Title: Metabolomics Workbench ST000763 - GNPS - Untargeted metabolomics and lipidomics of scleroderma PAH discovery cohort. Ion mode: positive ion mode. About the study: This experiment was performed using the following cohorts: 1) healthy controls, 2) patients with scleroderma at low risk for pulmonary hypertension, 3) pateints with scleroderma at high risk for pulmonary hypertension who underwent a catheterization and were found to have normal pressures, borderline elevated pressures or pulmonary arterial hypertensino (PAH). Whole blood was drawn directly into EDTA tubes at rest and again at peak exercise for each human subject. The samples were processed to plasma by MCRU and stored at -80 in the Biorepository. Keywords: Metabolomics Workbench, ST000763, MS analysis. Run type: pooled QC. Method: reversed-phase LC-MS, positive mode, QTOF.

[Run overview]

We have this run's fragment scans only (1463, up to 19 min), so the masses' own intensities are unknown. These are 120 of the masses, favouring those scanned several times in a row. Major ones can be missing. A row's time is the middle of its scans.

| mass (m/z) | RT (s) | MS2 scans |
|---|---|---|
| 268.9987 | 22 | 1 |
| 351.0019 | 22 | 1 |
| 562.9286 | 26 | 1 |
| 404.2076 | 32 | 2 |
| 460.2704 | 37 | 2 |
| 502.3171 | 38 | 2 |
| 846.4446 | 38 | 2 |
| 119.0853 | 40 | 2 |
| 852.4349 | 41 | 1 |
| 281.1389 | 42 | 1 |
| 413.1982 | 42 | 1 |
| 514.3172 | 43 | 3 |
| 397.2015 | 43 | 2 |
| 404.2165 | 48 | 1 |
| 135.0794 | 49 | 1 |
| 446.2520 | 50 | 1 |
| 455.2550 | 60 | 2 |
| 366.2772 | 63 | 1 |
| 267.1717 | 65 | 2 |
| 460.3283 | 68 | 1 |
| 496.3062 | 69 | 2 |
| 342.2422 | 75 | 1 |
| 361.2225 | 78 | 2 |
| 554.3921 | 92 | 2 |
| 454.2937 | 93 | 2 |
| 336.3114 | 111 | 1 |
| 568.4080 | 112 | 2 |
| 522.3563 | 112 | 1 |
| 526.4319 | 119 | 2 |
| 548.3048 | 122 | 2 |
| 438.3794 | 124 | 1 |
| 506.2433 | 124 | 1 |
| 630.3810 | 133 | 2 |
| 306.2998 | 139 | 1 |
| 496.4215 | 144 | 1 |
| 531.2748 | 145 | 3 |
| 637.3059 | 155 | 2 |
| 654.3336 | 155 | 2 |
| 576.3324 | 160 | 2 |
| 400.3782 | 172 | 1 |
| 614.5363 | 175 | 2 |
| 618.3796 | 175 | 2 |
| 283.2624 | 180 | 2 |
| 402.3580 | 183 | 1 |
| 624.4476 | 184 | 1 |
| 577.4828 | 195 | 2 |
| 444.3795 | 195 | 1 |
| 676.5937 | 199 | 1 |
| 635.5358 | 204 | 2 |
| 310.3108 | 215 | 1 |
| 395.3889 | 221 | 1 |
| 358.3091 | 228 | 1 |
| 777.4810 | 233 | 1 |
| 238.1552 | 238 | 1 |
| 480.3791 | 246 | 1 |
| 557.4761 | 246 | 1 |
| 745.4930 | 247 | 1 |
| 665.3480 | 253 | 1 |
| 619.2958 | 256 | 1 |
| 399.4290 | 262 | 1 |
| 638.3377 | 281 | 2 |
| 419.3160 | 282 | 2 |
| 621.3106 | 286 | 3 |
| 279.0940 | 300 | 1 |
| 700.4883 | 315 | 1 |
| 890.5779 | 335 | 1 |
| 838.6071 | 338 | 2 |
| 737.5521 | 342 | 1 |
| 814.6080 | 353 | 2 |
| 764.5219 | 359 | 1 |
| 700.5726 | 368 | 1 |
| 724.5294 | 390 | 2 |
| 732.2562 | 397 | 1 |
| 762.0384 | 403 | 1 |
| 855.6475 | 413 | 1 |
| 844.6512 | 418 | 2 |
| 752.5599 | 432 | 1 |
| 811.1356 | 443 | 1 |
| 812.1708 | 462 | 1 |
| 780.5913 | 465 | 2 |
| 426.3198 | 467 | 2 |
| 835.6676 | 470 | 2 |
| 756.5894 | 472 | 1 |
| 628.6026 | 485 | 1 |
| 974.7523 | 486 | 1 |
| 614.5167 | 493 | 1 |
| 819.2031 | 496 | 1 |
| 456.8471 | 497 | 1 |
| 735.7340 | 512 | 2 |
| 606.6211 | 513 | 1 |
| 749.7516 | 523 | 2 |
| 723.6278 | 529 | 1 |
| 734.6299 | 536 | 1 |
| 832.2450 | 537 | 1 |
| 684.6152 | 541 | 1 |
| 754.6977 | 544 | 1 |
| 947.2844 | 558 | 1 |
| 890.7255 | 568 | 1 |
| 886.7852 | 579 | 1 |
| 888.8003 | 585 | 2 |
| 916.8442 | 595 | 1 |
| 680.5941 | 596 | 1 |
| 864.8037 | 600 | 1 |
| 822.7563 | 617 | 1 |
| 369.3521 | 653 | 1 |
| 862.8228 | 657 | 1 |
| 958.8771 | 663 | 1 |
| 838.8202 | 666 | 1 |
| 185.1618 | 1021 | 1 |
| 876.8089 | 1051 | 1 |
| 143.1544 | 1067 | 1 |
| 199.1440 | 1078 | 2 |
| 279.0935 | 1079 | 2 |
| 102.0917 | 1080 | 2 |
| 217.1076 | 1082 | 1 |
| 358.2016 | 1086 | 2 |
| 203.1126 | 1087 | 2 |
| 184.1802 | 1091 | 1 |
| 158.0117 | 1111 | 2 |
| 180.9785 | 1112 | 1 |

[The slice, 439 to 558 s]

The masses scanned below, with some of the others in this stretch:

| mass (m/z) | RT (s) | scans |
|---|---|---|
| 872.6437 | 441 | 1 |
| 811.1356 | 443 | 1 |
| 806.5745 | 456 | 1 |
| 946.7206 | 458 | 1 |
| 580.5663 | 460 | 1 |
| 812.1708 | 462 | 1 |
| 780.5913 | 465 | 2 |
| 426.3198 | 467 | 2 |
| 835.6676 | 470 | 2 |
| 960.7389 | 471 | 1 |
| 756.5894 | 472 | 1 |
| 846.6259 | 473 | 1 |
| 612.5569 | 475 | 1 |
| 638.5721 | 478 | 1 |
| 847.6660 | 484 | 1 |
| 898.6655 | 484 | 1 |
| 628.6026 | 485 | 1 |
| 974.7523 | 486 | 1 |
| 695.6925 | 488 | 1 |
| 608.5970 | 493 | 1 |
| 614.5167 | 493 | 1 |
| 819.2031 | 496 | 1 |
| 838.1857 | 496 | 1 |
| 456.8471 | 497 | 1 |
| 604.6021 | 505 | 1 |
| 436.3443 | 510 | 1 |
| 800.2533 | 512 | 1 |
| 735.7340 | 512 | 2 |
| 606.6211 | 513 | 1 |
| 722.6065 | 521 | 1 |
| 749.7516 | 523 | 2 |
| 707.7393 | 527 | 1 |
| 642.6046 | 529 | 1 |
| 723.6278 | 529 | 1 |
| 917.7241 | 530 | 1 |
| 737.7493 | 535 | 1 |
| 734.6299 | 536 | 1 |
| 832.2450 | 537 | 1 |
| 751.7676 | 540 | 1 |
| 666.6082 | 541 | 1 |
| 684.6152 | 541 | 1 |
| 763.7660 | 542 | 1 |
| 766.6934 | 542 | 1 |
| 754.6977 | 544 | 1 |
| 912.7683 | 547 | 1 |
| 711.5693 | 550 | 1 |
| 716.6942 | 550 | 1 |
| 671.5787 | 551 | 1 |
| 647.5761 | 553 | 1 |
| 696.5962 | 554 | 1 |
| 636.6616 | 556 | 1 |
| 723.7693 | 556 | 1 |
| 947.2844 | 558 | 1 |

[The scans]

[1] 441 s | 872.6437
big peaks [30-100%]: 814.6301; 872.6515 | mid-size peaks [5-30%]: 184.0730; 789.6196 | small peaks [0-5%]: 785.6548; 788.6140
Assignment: Ion formula probably C50H90NNaO7P+. What was isolated is the M+2 isotope of that ion.

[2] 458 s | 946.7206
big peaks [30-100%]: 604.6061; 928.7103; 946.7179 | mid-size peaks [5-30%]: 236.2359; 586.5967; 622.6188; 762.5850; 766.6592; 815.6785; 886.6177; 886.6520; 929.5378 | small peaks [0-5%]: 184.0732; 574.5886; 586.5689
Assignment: Likely formula C52H99NO13 ([M+H]+, ion C52H100NO13+). (p = 0.95)

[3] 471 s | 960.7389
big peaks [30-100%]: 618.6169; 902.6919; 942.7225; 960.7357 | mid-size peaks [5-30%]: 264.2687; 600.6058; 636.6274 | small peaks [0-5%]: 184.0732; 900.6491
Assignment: Likely formula C53H101NO13 ([M+H]+, ion C53H102NO13+). (p = 0.96) Likely class: Sphingolipids.

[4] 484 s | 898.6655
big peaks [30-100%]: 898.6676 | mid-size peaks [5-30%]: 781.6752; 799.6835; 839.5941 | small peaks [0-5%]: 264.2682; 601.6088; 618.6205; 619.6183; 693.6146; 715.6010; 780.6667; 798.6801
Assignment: Losses from the precursor: C3H9N to 839.5941. Likely formula C52H94NO7P ([M+Na]+, ion C52H94NNaO7P+). This scan alone may not settle the call. (p = 0.75)

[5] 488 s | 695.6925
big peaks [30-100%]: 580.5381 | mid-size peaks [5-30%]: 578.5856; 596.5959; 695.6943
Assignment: Reads as inorganic or metal-containing ion. (p = 0.80)

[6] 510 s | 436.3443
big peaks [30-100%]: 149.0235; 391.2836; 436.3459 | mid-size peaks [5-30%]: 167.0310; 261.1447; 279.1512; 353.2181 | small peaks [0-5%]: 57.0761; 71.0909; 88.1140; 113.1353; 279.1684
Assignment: Likely formula C26H42O4 ([M+NH4]+, ion C26H46NO4+). (p = 0.76) Likely class: Benzene and substituted derivatives. This scan alone may not settle the call.

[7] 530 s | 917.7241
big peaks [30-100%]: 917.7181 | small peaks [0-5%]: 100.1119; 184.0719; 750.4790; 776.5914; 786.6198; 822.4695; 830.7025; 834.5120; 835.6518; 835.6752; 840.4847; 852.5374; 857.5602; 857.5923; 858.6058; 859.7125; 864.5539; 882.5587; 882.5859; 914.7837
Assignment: Composition C57H98NaO7+; not identified further. Another ion of the same compound would help confirm this.

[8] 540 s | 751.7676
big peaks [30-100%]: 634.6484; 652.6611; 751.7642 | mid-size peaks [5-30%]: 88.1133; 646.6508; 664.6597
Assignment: Candidate ion formulas, none certain: C48H99N2O3+ 0.26. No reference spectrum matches.

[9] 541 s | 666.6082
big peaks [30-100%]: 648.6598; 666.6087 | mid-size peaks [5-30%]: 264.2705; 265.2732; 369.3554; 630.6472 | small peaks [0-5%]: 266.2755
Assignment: Ion formula probably C41H80NO5+. Another ion of the same compound would help confirm this. Much of the strong signal is not assigned to this ion.

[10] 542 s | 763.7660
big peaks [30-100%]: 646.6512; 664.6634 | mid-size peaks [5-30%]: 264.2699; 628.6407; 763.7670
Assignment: Likely formula C49H95NO3 ([M+NH4]+, ion C49H99N2O3+). (p = 0.75)

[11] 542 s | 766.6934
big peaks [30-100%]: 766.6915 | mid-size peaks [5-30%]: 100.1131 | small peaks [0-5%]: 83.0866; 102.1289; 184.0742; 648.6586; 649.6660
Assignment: By mass alone: 100.1131 C6H14N+, 83.0866 C6H11+. No formula scored well. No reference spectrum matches.

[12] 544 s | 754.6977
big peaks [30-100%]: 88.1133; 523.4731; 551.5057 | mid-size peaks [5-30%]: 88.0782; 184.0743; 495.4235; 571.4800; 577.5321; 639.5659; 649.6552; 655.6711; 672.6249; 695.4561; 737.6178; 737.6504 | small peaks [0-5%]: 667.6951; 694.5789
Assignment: Ion formula probably C46H92NO6+. This scan alone may not settle the call.

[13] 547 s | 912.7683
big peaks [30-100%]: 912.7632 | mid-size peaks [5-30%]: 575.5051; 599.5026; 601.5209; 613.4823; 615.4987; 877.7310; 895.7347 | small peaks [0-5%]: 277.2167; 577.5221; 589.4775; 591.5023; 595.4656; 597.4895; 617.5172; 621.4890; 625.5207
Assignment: Losses from the precursor: H2O + NH3 to 877.7310. Composition C57H102NO7+; not identified further. (p = 0.98) Likely class: Glycerolipids.

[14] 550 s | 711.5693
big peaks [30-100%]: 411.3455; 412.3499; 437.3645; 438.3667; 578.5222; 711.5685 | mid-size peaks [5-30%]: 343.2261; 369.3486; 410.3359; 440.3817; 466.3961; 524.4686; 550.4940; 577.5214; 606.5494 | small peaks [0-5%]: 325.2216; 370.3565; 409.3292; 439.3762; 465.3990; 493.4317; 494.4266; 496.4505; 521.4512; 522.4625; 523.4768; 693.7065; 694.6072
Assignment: Composition C47H76NaO3+; not identified further. Another ion of the same compound would help confirm this.

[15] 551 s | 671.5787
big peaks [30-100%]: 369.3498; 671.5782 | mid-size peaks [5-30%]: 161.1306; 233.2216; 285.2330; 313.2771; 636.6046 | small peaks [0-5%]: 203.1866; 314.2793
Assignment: Ion formula probably C47H75O2+. This scan alone may not settle the call.

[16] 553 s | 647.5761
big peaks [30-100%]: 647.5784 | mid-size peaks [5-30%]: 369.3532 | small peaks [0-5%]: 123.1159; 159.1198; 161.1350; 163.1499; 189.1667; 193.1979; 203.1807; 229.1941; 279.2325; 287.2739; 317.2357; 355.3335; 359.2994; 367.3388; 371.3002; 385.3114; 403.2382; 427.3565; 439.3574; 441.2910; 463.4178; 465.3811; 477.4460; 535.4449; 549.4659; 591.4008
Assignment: Tentatively the lipid CE 18:3 (C45H74O2, [M+H]+). This scan alone may not settle the call. (p = 0.51)

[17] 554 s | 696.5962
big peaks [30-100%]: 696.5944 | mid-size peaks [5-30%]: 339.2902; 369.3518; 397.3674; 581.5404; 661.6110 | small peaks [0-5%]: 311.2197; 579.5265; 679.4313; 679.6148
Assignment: Ion formula probably C45H78NO4+. (p = 0.83) Likely class: Steroids and steroid derivatives.

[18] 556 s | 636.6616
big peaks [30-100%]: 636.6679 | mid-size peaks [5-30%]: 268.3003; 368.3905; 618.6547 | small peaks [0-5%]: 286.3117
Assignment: Assigned product ions: 618.6547 C42H84NO+, 368.3905 C24H50NO+, 286.3117 C18H40NO+, 268.3003 C18H38N+. Tentatively N-[(2S,3R)-3-hydroxyoctadecan-2-yl]tetracosanamide, CCCCCCCCCCCCCCCCCCCCCCCC(=O)NC(C)C(O)CCCCCCCCCCCCCCC or a related isomer (C42H85NO2, [M+H]+). (p = 0.53)

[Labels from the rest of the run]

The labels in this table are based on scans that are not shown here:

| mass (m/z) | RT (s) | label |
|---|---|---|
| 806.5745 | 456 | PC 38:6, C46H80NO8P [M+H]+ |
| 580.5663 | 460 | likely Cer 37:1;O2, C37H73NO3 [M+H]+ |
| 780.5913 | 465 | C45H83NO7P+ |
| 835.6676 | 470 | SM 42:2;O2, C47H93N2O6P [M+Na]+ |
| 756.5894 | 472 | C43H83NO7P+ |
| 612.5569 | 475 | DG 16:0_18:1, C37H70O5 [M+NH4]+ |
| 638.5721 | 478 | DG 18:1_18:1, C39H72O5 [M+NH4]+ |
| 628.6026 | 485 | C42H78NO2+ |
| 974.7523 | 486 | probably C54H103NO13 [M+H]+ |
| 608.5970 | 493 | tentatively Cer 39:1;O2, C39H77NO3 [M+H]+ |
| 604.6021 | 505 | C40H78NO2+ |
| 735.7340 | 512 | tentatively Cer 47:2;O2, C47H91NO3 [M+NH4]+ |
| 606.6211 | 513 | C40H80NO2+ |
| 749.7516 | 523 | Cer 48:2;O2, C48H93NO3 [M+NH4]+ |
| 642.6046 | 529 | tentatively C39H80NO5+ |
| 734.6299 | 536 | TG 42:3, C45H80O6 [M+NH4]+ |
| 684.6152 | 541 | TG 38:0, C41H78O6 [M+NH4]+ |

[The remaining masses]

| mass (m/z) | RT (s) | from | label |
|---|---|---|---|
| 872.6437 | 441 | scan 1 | perhaps an isotope peak of C50H90NNaO7P+ |
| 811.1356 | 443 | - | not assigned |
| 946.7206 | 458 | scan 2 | probably C52H99NO13 [M+H]+ |
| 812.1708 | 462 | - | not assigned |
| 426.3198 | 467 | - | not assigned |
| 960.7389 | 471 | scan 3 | probably C53H101NO13 [M+H]+ |
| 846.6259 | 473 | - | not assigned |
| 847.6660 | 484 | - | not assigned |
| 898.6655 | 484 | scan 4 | probably C52H94NO7P [M+Na]+ |
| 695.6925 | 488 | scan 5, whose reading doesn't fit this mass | not assigned |
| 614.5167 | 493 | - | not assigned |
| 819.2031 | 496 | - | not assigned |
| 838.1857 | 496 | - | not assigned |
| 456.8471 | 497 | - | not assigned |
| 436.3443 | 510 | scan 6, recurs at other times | probably C26H42O4 [M+NH4]+ (perhaps background, or a peak's tail) |
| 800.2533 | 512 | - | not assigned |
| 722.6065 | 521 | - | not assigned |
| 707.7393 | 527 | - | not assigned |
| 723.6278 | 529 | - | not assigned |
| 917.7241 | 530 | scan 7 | probably C57H98NaO7+ |
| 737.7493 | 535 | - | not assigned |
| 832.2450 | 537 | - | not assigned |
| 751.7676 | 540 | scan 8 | not assigned |
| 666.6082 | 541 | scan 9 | tentatively C41H80NO5+ (the spectrum may be mixed) |
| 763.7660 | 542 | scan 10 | probably C49H95NO3 [M+NH4]+ |
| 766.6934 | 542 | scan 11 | not assigned |
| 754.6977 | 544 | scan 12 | tentatively C46H92NO6+ |
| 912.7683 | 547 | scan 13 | C57H102NO7+ |
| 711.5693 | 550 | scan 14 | probably C47H76NaO3+ |
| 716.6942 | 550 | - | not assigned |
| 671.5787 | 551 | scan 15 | tentatively C47H75O2+ |
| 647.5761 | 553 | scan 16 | tentatively CE 18:3, C45H74O2 [M+H]+ |
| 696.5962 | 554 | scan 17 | tentatively C45H78NO4+ |
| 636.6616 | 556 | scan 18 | tentatively N-[(2S,3R)-3-hydroxyoctadecan-2-yl]tetracosanamide or an isomer, C42H85NO2 [M+H]+ |
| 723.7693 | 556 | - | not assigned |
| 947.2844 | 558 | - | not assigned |